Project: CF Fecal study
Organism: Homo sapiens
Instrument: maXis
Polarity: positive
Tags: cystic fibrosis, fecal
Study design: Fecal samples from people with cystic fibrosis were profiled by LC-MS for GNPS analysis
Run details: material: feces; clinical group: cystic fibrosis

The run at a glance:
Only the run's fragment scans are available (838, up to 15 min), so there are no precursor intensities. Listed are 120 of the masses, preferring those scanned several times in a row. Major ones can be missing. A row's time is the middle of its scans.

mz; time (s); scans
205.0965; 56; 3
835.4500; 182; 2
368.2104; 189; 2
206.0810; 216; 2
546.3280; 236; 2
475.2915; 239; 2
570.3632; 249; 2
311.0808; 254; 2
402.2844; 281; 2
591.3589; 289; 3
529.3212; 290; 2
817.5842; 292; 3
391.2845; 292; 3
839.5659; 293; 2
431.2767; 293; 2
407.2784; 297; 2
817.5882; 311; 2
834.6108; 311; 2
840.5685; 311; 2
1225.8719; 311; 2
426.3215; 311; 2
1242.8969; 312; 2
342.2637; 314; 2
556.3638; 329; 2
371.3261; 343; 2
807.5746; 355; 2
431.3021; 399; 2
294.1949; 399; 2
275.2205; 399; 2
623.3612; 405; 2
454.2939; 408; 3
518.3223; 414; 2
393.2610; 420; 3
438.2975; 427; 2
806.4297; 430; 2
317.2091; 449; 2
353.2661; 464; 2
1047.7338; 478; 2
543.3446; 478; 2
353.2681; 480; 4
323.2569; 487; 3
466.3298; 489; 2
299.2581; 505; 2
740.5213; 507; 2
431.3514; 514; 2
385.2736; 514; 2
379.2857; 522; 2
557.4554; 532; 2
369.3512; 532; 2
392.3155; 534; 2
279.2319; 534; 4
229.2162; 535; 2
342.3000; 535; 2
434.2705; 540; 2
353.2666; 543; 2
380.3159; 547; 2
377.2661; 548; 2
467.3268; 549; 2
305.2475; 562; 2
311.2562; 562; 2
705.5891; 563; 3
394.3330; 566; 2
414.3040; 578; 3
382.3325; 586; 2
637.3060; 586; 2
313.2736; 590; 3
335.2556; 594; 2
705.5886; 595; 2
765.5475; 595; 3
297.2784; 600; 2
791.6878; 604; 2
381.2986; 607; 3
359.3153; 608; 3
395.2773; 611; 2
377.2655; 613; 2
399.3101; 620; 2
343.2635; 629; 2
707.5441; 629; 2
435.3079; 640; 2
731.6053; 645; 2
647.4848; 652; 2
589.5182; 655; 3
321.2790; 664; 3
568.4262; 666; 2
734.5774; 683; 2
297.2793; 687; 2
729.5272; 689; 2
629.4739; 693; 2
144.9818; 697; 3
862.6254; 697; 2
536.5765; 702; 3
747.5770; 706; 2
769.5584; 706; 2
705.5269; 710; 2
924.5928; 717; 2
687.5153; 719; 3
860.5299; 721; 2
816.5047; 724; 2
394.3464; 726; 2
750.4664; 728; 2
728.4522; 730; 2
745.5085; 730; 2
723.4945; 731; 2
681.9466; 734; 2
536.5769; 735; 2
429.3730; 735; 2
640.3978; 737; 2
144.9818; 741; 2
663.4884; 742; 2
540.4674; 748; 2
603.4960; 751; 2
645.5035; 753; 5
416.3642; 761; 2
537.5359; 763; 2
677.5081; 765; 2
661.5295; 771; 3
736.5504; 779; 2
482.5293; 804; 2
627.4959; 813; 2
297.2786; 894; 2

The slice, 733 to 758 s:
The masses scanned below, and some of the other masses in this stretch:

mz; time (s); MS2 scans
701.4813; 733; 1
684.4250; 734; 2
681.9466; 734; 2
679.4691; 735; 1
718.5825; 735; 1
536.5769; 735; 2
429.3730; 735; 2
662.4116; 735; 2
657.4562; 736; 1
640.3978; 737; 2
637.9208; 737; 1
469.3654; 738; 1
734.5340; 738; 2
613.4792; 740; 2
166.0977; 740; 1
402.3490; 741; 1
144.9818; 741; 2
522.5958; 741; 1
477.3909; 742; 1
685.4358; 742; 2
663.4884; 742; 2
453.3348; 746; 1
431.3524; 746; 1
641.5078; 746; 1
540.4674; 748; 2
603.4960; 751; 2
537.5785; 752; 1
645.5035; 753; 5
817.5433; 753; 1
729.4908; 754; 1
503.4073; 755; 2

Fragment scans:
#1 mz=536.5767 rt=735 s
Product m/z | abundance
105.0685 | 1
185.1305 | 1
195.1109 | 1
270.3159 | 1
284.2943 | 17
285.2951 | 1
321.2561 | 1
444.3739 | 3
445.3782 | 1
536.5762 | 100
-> Likely formula C36H73NO ([M+H]+, ion C36H74NO+). This scan alone may not settle the call.
Peak formulas, by exact mass:
- 270.3159: C18H40N+
- 284.2943: C18H38NO+
- 536.5762: C36H74NO+ (precursor)
Chance of each structure for C36H73NO [M+H]+:
- N-octadecyloctadecanamide, CCCCCCCCCCCCCCCCCCNC(=O)CCCCCCCCCCCCCCCCC (0.39)
- 16-methyl-N-(16-methylheptadecyl)heptadecanamide, CC(C)CCCCCCCCCCCCCCCNC(=O)CCCCCCCCCCCCCCC(C)C (0.07)
- N-octadecan-3-yloctadecanamide, CCCCCCCCCCCCCCCCCC(=O)NC(CC)CCCCCCCCCCCCCCC (0.03)
- none of these (0.51)

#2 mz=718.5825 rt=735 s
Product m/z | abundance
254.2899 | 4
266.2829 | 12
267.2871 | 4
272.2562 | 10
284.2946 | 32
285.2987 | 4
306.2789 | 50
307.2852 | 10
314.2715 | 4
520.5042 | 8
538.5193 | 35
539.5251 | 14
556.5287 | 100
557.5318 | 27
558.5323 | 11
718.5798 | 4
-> A weak lead: HexCer 34:0;O3, C40H79NO9, [M+H]+.
Peak formulas, by exact mass:
- 266.2829: C18H36N+
- 272.2562: C16H34NO2+
- 284.2946: C18H38NO+
- 306.2789: C20H36NO+
- 538.5193: C34H68NO3+ (C6H12O6 lost)
- 556.5287: C34H70NO4+ (C6H10O5 lost)
- 718.5798: C40H80NO9+ (precursor)

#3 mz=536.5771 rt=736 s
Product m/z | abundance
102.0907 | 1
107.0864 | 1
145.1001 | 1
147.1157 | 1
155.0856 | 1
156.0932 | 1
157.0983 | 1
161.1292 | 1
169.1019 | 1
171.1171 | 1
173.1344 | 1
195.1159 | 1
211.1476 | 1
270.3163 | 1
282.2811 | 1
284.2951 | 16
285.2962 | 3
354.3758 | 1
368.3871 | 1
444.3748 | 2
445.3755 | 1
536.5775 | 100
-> [M+H]+ of C36H73NO; a weak lead is N-octadecyloctadecanamide, CCCCCCCCCCCCCCCCCCNC(=O)CCCCCCCCCCCCCCCCC or something close to it. Class: Fatty Acyls.
Peak formulas, by exact mass:
- 102.0907: C5H12NO+
- 107.0864: C8H11+
- 270.3163: C18H40N+
- 284.2951: C18H38NO+
- 368.3871: C24H50NO+ (C12H24 lost)
- 536.5775: C36H74NO+ (precursor)

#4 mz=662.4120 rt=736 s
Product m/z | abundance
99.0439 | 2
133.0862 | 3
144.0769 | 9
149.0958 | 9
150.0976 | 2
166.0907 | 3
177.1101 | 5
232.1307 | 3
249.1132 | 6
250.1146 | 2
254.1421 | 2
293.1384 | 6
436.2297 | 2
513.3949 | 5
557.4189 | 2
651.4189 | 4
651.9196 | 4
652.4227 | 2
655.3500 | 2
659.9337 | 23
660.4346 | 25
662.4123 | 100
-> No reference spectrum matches. Formula: undetermined. Small ions: 133.0862 C6H13O3+.

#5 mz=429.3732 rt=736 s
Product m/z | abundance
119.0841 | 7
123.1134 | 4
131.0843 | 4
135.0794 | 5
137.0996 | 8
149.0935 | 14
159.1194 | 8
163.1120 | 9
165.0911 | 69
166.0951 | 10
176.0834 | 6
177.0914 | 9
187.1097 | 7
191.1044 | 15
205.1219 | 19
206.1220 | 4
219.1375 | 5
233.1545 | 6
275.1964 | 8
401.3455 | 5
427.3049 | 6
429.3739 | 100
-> Ion formula C29H49O2+; adduct and structure open. Class: Prenol lipids. This scan alone may not settle the call.
Peak formulas, by exact mass:
- 131.0843: C10H11+
- 135.0794: C9H11O+
- 163.1120: C11H15O+
- 165.0911: C10H13O2+
- 177.0914: C11H13O2+
- 205.1219: C13H17O2+
- 219.1375: C14H19O2+
- 233.1545: C15H21O2+ (C14H28 lost)
- 429.3739: C29H49O2+ (precursor)

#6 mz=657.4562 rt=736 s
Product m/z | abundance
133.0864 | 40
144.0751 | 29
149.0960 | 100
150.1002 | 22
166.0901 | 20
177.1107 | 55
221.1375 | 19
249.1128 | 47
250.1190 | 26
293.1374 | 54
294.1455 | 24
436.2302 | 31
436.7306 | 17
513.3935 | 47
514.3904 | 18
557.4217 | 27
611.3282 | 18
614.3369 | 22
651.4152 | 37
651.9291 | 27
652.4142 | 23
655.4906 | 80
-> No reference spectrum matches. Formula: undetermined. Small ions: 133.0864 C6H13O3+.

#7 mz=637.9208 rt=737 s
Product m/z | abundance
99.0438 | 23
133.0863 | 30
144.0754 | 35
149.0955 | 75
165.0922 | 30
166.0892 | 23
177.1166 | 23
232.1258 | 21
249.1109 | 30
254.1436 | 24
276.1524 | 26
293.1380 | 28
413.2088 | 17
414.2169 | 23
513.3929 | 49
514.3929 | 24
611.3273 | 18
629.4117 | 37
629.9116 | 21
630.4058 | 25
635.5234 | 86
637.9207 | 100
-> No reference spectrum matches. Formula: undetermined. Small ions: 133.0863 C6H13O3+.

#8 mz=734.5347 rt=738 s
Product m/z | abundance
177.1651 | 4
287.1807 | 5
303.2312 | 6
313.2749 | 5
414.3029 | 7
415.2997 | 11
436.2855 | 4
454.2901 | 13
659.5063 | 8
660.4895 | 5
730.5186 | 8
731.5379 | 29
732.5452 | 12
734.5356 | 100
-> Best ion formula, uncertain: C44H73NNaO6+. Another ion of the same compound would help confirm this.

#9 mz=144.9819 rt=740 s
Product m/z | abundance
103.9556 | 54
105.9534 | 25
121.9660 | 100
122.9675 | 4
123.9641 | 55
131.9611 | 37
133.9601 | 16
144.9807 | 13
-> Likely inorganic or metal-containing ion.

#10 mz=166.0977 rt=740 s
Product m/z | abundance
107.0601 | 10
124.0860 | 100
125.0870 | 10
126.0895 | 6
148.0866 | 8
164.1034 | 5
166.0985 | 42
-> Likely formula C8H11N3O ([M+H]+, ion C8H12N3O+). Class: Organonitrogen compounds.
Peak formulas, by exact mass:
- 107.0601: C6H7N2+ (C2H5NO lost)
- 124.0860: C6H10N3+ (C2H2O lost)
- 148.0866: C8H10N3+ (H2O lost)
- 166.0985: C8H12N3O+ (precursor)
Chance of each structure for C8H11N3O [M+H]+:
- N-(4,6-dimethylpyrimidin-2-yl)acetamide, CC(=O)Nc1nc(C)cc(C)n1 (0.05)
- N-(2,5-dimethylpyrimidin-4-yl)acetamide, CC(=O)Nc1nc(C)ncc1C (in silico) (0.05)
- none of these (0.90)

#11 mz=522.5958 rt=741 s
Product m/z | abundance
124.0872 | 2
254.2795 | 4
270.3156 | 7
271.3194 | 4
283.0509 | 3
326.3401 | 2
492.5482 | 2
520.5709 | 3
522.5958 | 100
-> Best ion formula, uncertain: C36H76N+.

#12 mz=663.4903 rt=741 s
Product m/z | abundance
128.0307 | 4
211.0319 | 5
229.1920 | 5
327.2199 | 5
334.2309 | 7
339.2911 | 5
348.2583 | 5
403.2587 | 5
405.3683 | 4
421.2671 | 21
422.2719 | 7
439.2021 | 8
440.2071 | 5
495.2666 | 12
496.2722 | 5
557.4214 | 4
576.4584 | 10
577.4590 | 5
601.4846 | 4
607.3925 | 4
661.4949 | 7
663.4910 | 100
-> Ion formula C36H68N2NaO7+; adduct and structure open. This scan alone may not settle the call.

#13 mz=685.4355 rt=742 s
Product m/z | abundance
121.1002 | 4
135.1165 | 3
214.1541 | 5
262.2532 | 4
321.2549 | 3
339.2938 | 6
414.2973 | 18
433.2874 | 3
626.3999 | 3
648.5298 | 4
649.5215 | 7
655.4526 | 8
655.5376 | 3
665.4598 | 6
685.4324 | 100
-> Best ion formula, uncertain: C42H63NaO4P+. Another ion of the same compound would help confirm this.

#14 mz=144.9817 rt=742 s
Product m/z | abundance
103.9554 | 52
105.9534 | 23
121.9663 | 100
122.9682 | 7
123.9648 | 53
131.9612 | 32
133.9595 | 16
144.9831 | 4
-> Likely inorganic or metal-containing ion.

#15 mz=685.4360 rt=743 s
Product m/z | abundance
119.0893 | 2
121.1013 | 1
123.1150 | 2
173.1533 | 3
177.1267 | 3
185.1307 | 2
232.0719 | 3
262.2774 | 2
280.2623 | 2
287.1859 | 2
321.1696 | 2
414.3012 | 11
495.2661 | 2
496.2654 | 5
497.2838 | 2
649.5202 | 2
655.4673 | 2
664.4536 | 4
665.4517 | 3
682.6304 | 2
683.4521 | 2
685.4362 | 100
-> Best ion formula, uncertain: C42H63NaO4P+. Another ion of the same compound would help confirm this.

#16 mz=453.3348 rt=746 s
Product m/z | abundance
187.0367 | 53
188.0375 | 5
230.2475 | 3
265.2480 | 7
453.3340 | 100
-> Ion formula C28H46NaO3+; adduct and structure open. Another ion of the same compound would help confirm this.
Peak formulas, by exact mass:
- 187.0367: C9H8NaO3+
- 265.2480: C16H34NaO+ (C12H12O2 lost)
- 453.3340: C28H46NaO3+ (precursor)

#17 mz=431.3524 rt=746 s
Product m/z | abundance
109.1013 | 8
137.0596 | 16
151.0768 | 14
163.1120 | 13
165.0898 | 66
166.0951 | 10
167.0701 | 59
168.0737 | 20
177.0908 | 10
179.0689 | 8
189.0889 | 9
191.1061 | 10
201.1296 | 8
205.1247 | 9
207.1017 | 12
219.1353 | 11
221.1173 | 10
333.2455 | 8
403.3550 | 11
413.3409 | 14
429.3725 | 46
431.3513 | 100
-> Best ion formula, uncertain: C28H47O3+.
Peak formulas, by exact mass:
- 109.1013: C8H13+
- 137.0596: C8H9O2+
- 163.1120: C11H15O+
- 165.0898: C10H13O2+
- 167.0701: C9H11O3+
- 177.0908: C11H13O2+
- 179.0689: C10H11O3+
- 191.1061: C12H15O2+
- 207.1017: C12H15O3+
- 221.1173: C13H17O3+
- 403.3550: C27H47O2+ (CO lost)
- 413.3409: C28H45O2+ (H2O lost)
- 431.3513: C28H47O3+ (precursor)

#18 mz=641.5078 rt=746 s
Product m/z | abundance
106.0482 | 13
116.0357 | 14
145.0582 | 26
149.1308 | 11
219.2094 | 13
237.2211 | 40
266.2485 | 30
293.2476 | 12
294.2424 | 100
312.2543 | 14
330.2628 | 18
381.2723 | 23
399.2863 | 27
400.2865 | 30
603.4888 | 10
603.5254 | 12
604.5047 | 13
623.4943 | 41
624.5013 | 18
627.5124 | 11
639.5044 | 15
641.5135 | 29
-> Likely formula C36H68N2O7 ([M+H]+, ion C36H69N2O7+). Class: Carboxylic acids and derivatives.
Peak formulas, by exact mass:
- 116.0357: C7H4N2+•
- 219.2094: C16H27+
- 237.2211: C16H29O+
- 266.2485: C17H32NO+
- 293.2476: C19H33O2+
- 294.2424: C18H32NO2+
- 312.2543: C18H34NO3+
- 330.2628: C18H36NO4+
- 381.2723: C21H37N2O4+
- 399.2863: C21H39N2O5+
- 623.4943: C36H67N2O6+ (H2O lost)
- 641.5135: C36H69N2O7+ (precursor)
Chance of each structure for C36H68N2O7 [M+H]+:
- Topostin D (D640), CCCCCCCCCCCCCC(CC(=O)NCC(=O)NC(CO)C(=O)O)OC(=O)CCCCCCCCCCCC(C)C (0.14)
- CC(C)CCCCCCCCCCCC(=O)OC(CCCCCCCCCCC(C)C)CC(=O)NCC(=O)NC(CO)C(=O)O (0.14)
- NAGlySer 15:0/16:0, CCCCCCCCCCCCCCC(=O)OC(CCCCCCCC)CCCCCCC(=O)NCC(=O)NC(CO)C(=O)O (0.04)
- none of these (0.68)

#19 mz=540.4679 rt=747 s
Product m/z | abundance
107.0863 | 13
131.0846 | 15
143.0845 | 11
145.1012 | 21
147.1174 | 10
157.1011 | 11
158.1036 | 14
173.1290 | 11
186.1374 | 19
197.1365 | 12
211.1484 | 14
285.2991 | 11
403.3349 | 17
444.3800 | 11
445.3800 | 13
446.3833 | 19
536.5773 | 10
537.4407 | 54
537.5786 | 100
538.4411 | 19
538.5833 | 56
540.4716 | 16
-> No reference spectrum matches. Formula: undetermined. Small ions: 157.1011 C12H13+, 147.1174 C11H15+, 145.1012 C11H13+, 143.0845 C11H11+, 131.0846 C10H11+, 107.0863 C8H11+.

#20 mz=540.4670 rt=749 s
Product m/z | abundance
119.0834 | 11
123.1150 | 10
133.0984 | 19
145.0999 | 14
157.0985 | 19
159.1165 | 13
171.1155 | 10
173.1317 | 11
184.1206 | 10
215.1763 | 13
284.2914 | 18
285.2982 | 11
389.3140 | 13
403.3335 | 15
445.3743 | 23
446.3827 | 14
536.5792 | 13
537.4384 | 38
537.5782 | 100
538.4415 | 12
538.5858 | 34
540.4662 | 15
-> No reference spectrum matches. Formula: undetermined. Small ions: 173.1317 C13H17+, 159.1165 C12H15+.

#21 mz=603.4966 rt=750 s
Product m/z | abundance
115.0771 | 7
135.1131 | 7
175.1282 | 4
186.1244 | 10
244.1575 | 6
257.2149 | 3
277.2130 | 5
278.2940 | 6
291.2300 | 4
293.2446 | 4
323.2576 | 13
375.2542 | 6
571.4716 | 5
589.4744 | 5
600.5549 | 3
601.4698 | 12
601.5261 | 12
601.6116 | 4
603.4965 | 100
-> Ion formula C36H68NaO5+; adduct and structure open. This scan alone may not settle the call.

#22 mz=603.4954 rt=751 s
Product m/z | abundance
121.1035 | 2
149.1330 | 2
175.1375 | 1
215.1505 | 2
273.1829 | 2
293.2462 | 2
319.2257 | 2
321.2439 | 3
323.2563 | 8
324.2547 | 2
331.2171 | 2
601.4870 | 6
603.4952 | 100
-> Likely formula C36H68O5 ([M+Na]+, ion C36H68NaO5+). This scan alone may not settle the call.
Peak formulas, by exact mass:
- 149.1330: C11H17+
- 321.2439: C20H33O3+
- 603.4952: C36H68NaO5+ (precursor)
Chance of each structure for C36H68O5 [M+Na]+:
- 12-[(Z,12R)-12-hydroxyoctadec-9-enoyl]oxyoctadecanoic acid, CCCCCCC(O)CC=CCCCCCCCC(=O)OC(CCCCCC)CCCCCCCCCCC(=O)O (0.20)
- [(Z,12R)-12-hydroxyoctadec-9-enoyl] 12-hydroxyoctadecanoate, CCCCCCC(O)CC=CCCCCCCCC(=O)OC(=O)CCCCCCCCCCC(O)CCCCCC (0.06)
- none of these (0.74)

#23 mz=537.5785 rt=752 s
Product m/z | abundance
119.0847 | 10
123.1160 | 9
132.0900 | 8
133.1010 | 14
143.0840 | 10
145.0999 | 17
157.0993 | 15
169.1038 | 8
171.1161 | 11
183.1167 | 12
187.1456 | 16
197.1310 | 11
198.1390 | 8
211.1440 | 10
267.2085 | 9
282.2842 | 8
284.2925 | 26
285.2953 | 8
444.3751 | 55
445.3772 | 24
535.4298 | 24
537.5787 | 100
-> Best ion formula, uncertain: C36H74NO+. What was isolated is the M+1 isotope of that ion.

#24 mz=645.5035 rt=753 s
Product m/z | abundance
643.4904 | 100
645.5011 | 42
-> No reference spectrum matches. Ranked ion formulas (unconfirmed): C35H69N2O8+, score 0.12.

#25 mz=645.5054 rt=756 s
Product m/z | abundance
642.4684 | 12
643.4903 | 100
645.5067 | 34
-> Best ion formula, uncertain: C38H70NaO6+. Another ion of the same compound would help confirm this.

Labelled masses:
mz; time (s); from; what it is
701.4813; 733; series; probably a PEG-type polymer or detergent, one of a series 44.026 Da apart in neutral mass
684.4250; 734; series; probably a PEG-type polymer or detergent, one of a series 44.026 Da apart in neutral mass
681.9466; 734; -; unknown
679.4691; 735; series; probably a PEG-type polymer or detergent, one of a series 44.026 Da apart in neutral mass
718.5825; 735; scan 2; tentatively HexCer 34:0;O3, C40H79NO9 [M+H]+
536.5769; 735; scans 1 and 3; tentatively N-octadecyloctadecanamide or an isomer, C36H73NO [M+H]+, usually a lab contaminant
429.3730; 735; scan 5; probably C29H49O2+
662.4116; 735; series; probably a PEG-type polymer or detergent, one of a series 44.026 Da apart in neutral mass
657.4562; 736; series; probably a PEG-type polymer or detergent, one of a series 44.026 Da apart in neutral mass
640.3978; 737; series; probably a PEG-type polymer or detergent, one of a series 44.026 Da apart in neutral mass
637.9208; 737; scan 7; unknown
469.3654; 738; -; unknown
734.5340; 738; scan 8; tentatively C44H73NNaO6+
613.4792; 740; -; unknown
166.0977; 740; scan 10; probably C8H11N3O [M+H]+
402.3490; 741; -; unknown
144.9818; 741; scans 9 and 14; probably an inorganic or metal-containing ion
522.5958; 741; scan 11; tentatively C36H76N+
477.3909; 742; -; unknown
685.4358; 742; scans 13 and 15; tentatively C42H63NaO4P+
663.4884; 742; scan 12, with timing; probably [M+Na]+ of the molecule that gives 641.5078 (C36H68N2O7)
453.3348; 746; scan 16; probably C28H46NaO3+
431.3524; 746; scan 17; tentatively C28H47O3+
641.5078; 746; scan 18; probably C36H68N2O7 [M+H]+
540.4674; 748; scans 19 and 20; unknown
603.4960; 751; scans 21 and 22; probably C36H68O5 [M+Na]+
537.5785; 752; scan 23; perhaps an isotope peak of C36H74NO+
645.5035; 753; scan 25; tentatively C38H70NaO6+
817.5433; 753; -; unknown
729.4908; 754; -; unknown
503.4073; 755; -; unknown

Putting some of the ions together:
- At 746 s, 2 masses probably come from one molecule, C36H68N2O7: 641.5078 [M+H]+ and 663.4884 [M+Na]+.